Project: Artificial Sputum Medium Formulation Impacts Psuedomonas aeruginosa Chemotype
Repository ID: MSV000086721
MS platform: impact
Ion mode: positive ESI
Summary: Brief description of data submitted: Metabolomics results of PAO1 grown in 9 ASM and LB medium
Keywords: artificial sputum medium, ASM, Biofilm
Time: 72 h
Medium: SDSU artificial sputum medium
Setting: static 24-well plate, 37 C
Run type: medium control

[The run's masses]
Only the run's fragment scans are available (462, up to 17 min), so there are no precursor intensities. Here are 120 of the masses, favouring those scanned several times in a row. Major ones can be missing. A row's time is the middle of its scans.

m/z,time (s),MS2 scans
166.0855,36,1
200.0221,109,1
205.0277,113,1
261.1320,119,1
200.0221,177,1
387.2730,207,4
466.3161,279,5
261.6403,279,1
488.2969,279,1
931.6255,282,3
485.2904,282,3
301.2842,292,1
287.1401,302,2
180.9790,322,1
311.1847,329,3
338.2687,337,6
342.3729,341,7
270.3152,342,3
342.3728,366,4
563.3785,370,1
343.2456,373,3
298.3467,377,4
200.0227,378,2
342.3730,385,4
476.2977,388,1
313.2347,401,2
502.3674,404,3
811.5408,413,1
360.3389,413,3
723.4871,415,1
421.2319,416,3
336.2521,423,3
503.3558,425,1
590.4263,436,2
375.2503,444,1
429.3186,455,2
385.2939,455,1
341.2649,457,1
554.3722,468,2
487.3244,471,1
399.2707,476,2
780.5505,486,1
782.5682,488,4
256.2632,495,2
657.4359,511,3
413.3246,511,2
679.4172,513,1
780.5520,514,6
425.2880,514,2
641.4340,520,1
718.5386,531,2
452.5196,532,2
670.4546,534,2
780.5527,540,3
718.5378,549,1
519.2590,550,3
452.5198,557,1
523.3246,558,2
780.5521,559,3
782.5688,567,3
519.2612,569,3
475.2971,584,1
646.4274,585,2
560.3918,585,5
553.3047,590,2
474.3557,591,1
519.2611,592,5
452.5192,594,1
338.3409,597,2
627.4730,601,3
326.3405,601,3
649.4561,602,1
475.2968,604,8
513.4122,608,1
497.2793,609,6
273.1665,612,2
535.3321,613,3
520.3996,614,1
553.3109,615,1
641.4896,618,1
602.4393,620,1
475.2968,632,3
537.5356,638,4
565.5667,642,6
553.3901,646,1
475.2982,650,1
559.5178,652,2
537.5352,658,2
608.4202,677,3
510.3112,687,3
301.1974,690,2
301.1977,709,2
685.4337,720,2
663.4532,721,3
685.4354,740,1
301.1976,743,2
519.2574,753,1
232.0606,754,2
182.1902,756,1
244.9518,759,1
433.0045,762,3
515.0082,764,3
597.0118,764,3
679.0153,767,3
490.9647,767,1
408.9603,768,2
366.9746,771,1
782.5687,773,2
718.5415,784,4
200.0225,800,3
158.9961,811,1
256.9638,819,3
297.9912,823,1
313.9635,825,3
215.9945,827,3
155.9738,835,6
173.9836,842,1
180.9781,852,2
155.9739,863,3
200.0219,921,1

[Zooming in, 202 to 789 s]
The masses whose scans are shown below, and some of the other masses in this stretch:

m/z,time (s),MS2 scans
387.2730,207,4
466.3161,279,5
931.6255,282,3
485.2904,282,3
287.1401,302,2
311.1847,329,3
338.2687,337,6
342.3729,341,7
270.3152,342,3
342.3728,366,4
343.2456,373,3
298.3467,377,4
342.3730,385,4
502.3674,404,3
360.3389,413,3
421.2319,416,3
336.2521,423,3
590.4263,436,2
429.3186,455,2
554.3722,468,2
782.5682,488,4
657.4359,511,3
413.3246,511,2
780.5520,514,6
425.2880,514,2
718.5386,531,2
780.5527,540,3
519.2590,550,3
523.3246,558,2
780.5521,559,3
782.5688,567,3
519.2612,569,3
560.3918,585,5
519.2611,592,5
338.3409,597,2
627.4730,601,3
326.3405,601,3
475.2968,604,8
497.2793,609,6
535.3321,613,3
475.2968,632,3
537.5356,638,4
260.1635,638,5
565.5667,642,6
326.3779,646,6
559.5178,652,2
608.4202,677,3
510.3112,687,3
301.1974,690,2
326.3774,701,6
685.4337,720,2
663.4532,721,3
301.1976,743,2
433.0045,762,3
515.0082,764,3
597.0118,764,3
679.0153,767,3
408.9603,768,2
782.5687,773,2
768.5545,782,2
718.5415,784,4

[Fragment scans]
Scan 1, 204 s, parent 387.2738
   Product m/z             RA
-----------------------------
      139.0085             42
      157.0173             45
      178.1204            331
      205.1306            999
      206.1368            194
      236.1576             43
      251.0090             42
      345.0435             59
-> Ion formula C20H36N4NaO2+; adduct and structure open.
Peak assignments: 205.1306 C10H18N2NaO+; 178.1204 C9H17NNaO+

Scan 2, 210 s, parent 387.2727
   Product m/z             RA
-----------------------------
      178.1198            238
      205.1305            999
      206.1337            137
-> Ion formula C20H36N4NaO2+; adduct and structure open.
Peak assignments: 205.1305 C10H18N2NaO+; 178.1198 C9H17NNaO+

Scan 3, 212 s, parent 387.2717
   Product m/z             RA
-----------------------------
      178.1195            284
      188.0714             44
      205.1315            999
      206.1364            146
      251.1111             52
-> Ion formula C20H36N4NaO2+; adduct and structure open.
Peak assignments: 188.0714 C11H10NO2+; 178.1195 C9H17NNaO+

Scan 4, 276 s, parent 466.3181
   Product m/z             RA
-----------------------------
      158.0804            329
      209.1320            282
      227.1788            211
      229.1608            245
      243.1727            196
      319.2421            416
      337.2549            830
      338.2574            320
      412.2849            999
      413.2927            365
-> C26H43NO6, [M+H]+: glycocholic acid or an isomer (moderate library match). C12(C)CCC(O)CC1CC(O)C1C2CC(O)C2(C)C(C(C)CCC(=O)NCC(=O)O)CCC12 The spectrum does not separate it from glycohyocholic acid (CC(CCC(=O)NCC(=O)O)C1CCC2C3C(O)C(O)C4CC(O)CCC4(C)C3CCC12C).
Peak assignments: 412.2849 C26H38NO3+ (3 H2O lost); 337.2549 C17H37O6+; 319.2421 C24H31+; 227.1788 C17H23+; 209.1320 C16H17+; 158.0804 C7H12NO3+

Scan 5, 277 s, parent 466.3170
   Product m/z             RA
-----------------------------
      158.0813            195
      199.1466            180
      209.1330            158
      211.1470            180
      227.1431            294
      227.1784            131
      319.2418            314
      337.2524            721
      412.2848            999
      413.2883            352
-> C26H43NO6, [M+H]+: glycocholic acid or an isomer (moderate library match). C1C(O)C2C(CC(O)C3(C)C(C(C)CCC(=O)NCC(=O)O)CCC23)C2(C)CCC(O)CC12 Ambiguous: glycohyocholic acid (CC(CCC(=O)NCC(=O)O)C1CCC2C3C(O)C(O)C4CC(O)CCC4(C)C3CCC12C) fits too.
Peak assignments: 412.2848 C26H38NO3+ (3 H2O lost); 337.2524 C24H33O+; 319.2418 C24H31+; 227.1784 C17H23+; 227.1431 C16H19O+; 211.1470 C16H19+; 209.1330 C16H17+; 199.1466 C15H19+; 158.0813 C7H12NO3+

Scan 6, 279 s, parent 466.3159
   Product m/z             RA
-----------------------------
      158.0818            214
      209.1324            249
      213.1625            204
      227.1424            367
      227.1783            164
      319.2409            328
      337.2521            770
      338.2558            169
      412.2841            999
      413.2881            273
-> Tentative: glycocholic acid (C26H43NO6, [M+H]+), CC(CCC(=O)NCC(=O)O)C1CCC2C3C(O)CC4CC(O)CCC4(C)C3CC(O)C12C, or a close isomer. The isomer glycohyocholic acid (CC(CCC(=O)NCC(=O)O)C1CCC2C3C(O)C(O)C4CC(O)CCC4(C)C3CCC12C) fits about as well.
Peak assignments: 412.2841 C26H38NO3+ (3 H2O lost); 337.2521 C24H33O+; 319.2409 C24H31+; 227.1783 C17H23+; 227.1424 C16H19O+; 213.1625 C16H21+; 209.1324 C16H17+; 158.0818 C7H12NO3+

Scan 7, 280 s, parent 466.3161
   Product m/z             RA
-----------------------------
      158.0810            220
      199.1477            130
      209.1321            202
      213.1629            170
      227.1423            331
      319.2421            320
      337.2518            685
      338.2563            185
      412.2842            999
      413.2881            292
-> Tentative: glycocholic acid (C26H43NO6, [M+H]+), CC(CCC(=O)NCC(=O)O)C1CCC2C3C(O)CC4CC(O)CCC4(C)C3CC(O)C12C, or a close isomer.
Peak assignments: 412.2842 C26H38NO3+ (3 H2O lost); 337.2518 C24H33O+; 319.2421 C24H31+; 227.1423 C16H19O+; 213.1629 C16H21+; 209.1321 C16H17+; 199.1477 C15H19+; 158.0810 C7H12NO3+

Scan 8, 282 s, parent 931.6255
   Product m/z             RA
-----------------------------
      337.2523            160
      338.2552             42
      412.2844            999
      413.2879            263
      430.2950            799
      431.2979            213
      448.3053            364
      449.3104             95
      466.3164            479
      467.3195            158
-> Comes out with scan 4, and the two masses fit one molecule, C26H43NO6, as [M+H]+ there and [2M+H]+ here. That would make the ion C52H87N2O12+.
Peak assignments: 466.3164 C26H44NO6+; 448.3053 C26H42NO5+; 430.2950 C26H40NO4+; 412.2844 C26H38NO3+; 337.2523 C24H33O+

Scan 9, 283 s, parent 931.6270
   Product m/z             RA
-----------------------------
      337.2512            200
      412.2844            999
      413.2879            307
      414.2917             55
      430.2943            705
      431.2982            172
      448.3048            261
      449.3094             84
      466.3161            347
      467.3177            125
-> Appears at about the same time as scan 4, and together they fit one molecule, C26H43NO6, as [M+H]+ there and [2M+H]+ here. That would make the ion C52H87N2O12+.
Peak assignments: 466.3161 C26H44NO6+; 448.3048 C26H42NO5+; 430.2943 C26H40NO4+; 412.2844 C26H38NO3+; 337.2512 C24H33O+

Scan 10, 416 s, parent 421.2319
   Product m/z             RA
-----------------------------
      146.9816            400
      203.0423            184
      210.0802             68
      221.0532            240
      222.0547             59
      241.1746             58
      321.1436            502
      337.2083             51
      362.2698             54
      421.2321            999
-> C18H39NaO7P+; most likely C18H39O7P as [M+Na]+. No structure assigned.
Peak assignments: 421.2321 precursor; 321.1436 C12H27NaO6P+; 221.0532 C6H15NaO5P+; 203.0423 C6H13NaO4P+; 146.9816 C2H5NaO4P+
Possible structures for C18H39O7P [M+Na]+ (probability): Tri(butoxyethyl)phosphate, CCCCOCCOP(=O)(OCCOCCCC)OCCOCCCC 16%; other 84%

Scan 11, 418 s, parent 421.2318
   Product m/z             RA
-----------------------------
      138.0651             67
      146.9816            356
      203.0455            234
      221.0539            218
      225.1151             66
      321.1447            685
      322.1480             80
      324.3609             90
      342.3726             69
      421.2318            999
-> Formula C18H39O7P, ion [M+Na]+. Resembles Tri(butoxyethyl)phosphate (CCCCOCCOP(=O)(OCCOCCCC)OCCOCCCC) but not peak for peak; possibly an isomer.
Peak assignments: 421.2318 precursor; 321.1447 C12H27NaO6P+; 221.0539 C6H15NaO5P+; 146.9816 C2H5NaO4P+

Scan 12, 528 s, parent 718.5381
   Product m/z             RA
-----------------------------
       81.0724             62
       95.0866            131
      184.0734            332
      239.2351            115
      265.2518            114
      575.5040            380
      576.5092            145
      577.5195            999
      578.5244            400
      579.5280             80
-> Ion formula C39H77NO8P+; adduct and structure open.
Peak assignments: 577.5195 C37H69O4+; 575.5040 C37H67O4+; 265.2518 C18H33O+; 239.2351 C16H31O+; 184.0734 C5H15NO4P+; 95.0866 C7H11+

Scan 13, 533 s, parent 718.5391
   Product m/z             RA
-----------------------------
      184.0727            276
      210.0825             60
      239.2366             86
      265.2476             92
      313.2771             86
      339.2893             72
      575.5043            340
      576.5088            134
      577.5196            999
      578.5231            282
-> Ion formula C39H77NO8P+; adduct and structure open.
Peak assignments: 577.5196 C37H69O4+; 575.5043 C37H67O4+; 339.2893 C21H39O3+; 239.2366 C16H31O+; 184.0727 C5H15NO4P+

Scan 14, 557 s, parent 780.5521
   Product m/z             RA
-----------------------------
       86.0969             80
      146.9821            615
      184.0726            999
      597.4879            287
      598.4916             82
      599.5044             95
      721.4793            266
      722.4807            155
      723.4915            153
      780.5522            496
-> Ion formula C42H80NNaO8P+; adduct and structure open.
Peak assignments: 780.5522 precursor; 723.4915 C39H73NaO8P+ (C3H7N lost); 721.4793 C39H71NaO8P+ (C3H9N lost); 146.9821 C2H5NaO4P+; 86.0969 C5H12N+

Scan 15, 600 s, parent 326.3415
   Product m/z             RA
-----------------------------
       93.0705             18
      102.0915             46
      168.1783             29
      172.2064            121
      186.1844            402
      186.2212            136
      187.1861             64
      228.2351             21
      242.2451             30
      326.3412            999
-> C21H44NO+; most likely C21H43NO as [M+H]+. No structure assigned.
Peak assignments: 326.3412 precursor; 186.2212 C12H28N+; 186.1844 C11H24NO+; 172.2064 C11H26N+; 102.0915 C5H12NO+; 93.0705 C7H9+
Possible structures for C21H43NO [M+H]+ (probability): N-decyl-N-methyldecanamide, CCCCCCCCCCN(C)C(=O)CCCCCCCCC 49%; N-decylundecanamide, CCCCCCCCCCNC(=O)CCCCCCCCCC 19%; other 32%

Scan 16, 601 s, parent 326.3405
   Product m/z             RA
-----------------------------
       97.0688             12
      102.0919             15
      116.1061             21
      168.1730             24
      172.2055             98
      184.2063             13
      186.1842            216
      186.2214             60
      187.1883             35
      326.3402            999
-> C21H44NO+; most likely C21H43NO as [M+H]+. No structure assigned.
Peak assignments: 326.3402 precursor; 186.2214 C12H28N+; 186.1842 C11H24NO+; 184.2063 C12H26N+; 172.2055 C11H26N+; 168.1730 C11H22N+; 116.1061 C6H14NO+; 102.0919 C5H12NO+
Possible structures for C21H43NO [M+H]+ (probability): N-decyl-N-methyldecanamide, CCCCCCCCCCN(C)C(=O)CCCCCCCCC 49%; N-decylundecanamide, CCCCCCCCCCNC(=O)CCCCCCCCCC 19%; other 32%

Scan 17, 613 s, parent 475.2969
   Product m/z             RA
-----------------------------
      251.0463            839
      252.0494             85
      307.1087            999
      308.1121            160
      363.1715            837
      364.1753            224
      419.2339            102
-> C28H44O4P+; most likely C28H43O4P as [M+H]+. No structure assigned.
Peak assignments: 419.2339 C24H36O4P+ (C4H8 lost); 363.1715 C20H28O4P+; 307.1087 C16H20O4P+; 251.0463 C12H12O4P+

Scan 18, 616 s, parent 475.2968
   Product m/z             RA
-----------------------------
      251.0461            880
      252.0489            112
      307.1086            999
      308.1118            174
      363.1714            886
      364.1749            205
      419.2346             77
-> C28H44O4P+; most likely C28H43O4P as [M+H]+. No structure assigned. Class: Organic phosphoric acids and derivatives.
Peak assignments: 419.2346 C24H36O4P+ (C4H8 lost); 363.1714 C20H28O4P+; 307.1086 C16H20O4P+; 251.0461 C12H12O4P+

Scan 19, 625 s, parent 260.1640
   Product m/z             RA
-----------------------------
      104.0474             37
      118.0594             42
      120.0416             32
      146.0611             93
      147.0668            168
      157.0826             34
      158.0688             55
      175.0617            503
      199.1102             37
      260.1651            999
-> C16H22NO2+; most likely C16H21NO2 as [M+H]+. No structure assigned.
Peak assignments: 260.1651 precursor; 199.1102 C14H15O+ (C2H7NO lost)
Possible structures for C16H21NO2 [M+H]+ (probability): 2-heptyl-3-hydroxy-4(1H)-Quinolone, CCCCCCCc1nc2ccccc2c(O)c1O 34%; other 66%

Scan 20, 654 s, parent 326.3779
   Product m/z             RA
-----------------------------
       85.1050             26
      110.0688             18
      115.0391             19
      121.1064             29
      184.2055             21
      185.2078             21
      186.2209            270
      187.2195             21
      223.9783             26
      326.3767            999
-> Ion formula C22H48N+; adduct and structure open. Class: Organonitrogen compounds.
Peak assignments: 326.3767 precursor; 186.2209 C12H28N+; 184.2055 C12H26N+

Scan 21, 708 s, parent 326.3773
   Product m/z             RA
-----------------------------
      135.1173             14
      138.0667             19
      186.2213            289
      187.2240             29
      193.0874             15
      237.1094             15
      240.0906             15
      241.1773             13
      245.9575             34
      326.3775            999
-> [M]+ of C22H48N: Didecyl-dimethylammonium, CCCCCCCCCC[N+](C)(C)CCCCCCCCCC, or an isomer much like it. Class: Organonitrogen compounds.
Peak assignments: 326.3775 precursor; 186.2213 C12H28N+

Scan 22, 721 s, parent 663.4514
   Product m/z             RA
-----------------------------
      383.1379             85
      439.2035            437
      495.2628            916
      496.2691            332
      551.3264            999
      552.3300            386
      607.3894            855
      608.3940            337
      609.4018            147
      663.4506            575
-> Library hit: Tris(2,4-di-tert-butylphenyl)phosphate; C42H63O4P; [M+H]+; C(C)(C)(C)c1cc(C(C)(C)C)ccc1OP(=O)(Oc1ccc(C(C)(C)C)cc1C(C)(C)C)Oc1ccc(C(C)(C)C)cc1C(C)(C)C.
Peak assignments: 663.4506 precursor; 609.4018 C38H58O4P+ (C4H6 lost); 607.3894 C38H56O4P+ (C4H8 lost); 551.3264 C34H48O4P+; 495.2628 C30H40O4P+; 439.2035 C26H32O4P+; 383.1379 C22H24O4P+

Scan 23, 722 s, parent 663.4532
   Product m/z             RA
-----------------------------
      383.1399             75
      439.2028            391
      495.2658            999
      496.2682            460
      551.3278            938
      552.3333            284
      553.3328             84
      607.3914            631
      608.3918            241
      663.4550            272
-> Neutral formula C42H63O4P ([M+H]+); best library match Tris(2,4-di-tert-butylphenyl)phosphate, SMILES CC(C)(C)c1ccc(OP(=O)(Oc2ccc(C(C)(C)C)cc2C(C)(C)C)Oc2ccc(C(C)(C)C)cc2C(C)(C)C)c(C(C)(C)C)c1.
Peak assignments: 663.4550 precursor; 607.3914 C38H56O4P+ (C4H8 lost); 551.3278 C34H48O4P+; 495.2658 C30H40O4P+; 439.2028 C26H32O4P+; 383.1399 C22H24O4P+

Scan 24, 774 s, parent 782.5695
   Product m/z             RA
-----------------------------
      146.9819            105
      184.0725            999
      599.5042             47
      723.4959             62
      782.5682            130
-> Ion formula C42H82NNaO8P+; adduct and structure open.
Peak assignments: 782.5682 precursor; 723.4959 C39H73NaO8P+ (C3H9N lost); 146.9819 C2H5NaO4P+

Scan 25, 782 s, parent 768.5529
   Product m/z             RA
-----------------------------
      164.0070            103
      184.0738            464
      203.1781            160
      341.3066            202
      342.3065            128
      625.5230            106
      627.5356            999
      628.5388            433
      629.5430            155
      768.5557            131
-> Ion formula C43H79NO8P+; adduct and structure open.
Peak assignments: 768.5557 precursor; 627.5356 C41H71O4+; 203.1781 C15H23+

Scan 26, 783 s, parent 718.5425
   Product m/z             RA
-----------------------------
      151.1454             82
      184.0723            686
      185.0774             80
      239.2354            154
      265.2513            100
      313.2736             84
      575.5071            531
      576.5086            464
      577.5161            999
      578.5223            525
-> Ion formula C39H77NO8P+; adduct and structure open. Class: Glycerophospholipids.
Peak assignments: 578.5223 C33H73NO4P+; 577.5161 C37H69O4+; 576.5086 C33H71NO4P+; 313.2736 C19H37O3+; 265.2513 C18H33O+; 239.2354 C16H31O+; 184.0723 C5H15NO4P+

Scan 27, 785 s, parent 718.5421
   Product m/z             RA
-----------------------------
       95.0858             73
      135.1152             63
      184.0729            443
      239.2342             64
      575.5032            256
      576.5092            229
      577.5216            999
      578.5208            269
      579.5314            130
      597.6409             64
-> Ion formula C39H77NO8P+; adduct and structure open. Class: Glycerophospholipids.
Peak assignments: 579.5314 C37H71O4+; 577.5216 C37H69O4+; 576.5092 C33H71NO4P+; 575.5032 C37H67O4+; 184.0729 C5H15NO4P+; 95.0858 C7H11+

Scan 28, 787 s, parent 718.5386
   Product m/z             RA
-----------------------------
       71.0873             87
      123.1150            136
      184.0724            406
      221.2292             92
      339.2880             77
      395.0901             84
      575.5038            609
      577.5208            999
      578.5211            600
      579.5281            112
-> Ion formula C39H77NO8P+; adduct and structure open. Class: Glycerophospholipids.
Peak assignments: 578.5211 C33H73NO4P+; 577.5208 C37H69O4+; 575.5038 C37H67O4+; 339.2880 C21H39O3+; 184.0724 C5H15NO4P+

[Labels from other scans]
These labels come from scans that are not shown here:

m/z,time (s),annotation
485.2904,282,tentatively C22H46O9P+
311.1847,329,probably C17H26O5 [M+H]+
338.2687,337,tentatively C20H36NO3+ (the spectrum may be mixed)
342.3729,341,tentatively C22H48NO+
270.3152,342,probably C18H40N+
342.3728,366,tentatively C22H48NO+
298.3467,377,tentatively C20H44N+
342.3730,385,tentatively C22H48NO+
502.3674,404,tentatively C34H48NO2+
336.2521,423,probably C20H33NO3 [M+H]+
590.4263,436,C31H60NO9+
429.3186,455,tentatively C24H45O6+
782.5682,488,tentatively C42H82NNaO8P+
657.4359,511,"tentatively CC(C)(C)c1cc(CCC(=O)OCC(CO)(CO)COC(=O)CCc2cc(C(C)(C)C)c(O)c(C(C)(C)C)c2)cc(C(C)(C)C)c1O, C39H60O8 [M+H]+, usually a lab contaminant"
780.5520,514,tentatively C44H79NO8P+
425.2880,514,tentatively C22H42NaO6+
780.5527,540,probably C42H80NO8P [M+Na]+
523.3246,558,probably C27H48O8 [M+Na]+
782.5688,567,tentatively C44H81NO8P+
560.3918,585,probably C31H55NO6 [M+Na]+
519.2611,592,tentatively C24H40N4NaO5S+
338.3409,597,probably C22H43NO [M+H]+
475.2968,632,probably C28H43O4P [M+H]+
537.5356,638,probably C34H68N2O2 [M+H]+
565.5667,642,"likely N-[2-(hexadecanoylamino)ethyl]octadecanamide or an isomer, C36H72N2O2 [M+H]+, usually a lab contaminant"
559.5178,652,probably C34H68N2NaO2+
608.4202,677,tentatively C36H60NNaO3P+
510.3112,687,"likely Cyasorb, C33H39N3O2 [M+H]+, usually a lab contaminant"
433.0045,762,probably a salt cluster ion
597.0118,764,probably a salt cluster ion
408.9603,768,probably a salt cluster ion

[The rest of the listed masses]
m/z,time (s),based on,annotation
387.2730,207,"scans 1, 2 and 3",C20H36N4NaO2+
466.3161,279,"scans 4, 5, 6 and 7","tentatively glycocholic acid or an isomer, C26H43NO6 [M+H]+"
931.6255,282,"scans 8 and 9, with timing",probably [2M+H]+ of the molecule that gives 466.3161 (tentatively glycocholic acid or an isomer)
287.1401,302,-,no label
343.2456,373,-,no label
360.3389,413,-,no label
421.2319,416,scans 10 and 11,"tentatively Tri(butoxyethyl)phosphate or an isomer, C18H39O7P [M+Na]+, usually a lab contaminant"
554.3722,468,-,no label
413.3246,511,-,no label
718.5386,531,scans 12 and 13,C39H77NO8P+
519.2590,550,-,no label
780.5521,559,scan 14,C42H80NNaO8P+
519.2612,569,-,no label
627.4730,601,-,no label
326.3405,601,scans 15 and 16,probably C21H43NO [M+H]+
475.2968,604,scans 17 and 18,probably C28H43O4P [M+H]+
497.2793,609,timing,probably [M+Na]+ of the molecule that gives 475.2968 (C28H43O4P)
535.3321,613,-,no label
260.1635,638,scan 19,probably C16H21NO2 [M+H]+
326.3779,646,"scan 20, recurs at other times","C22H48N+ (perhaps background, or a peak's tail)"
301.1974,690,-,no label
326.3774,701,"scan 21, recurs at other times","Didecyl-dimethylammonium or an isomer, C22H48N [M]+, usually a lab contaminant (perhaps background, or a peak's tail)"
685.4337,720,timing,"probably [M+Na]+ of the molecule that gives 663.4532 (putatively Tris(2,4-di-tert-butylphenyl)phosphate), usually a lab contaminant"
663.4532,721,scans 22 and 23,"putatively Tris(2,4-di-tert-butylphenyl)phosphate, C42H63O4P [M+H]+, usually a lab contaminant"
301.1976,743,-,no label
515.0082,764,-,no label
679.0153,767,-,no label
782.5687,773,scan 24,C42H82NNaO8P+
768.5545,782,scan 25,C43H79NO8P+
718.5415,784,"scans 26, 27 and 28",C39H77NO8P+

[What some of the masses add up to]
- At 279 s, 2 masses probably come from one molecule, tentatively glycocholic acid or an isomer (C26H43NO6): 466.3161 [M+H]+ and 931.6255 [2M+H]+.
- At 604 s, 2 masses probably come from one molecule, C28H43O4P: 475.2968 [M+H]+ and 497.2793 [M+Na]+.
- At 721 s, 2 masses probably come from one molecule, putatively Tris(2,4-di-tert-butylphenyl)phosphate (C42H63O4P), usually a lab contaminant: 663.4532 [M+H]+ and 685.4337 [M+Na]+.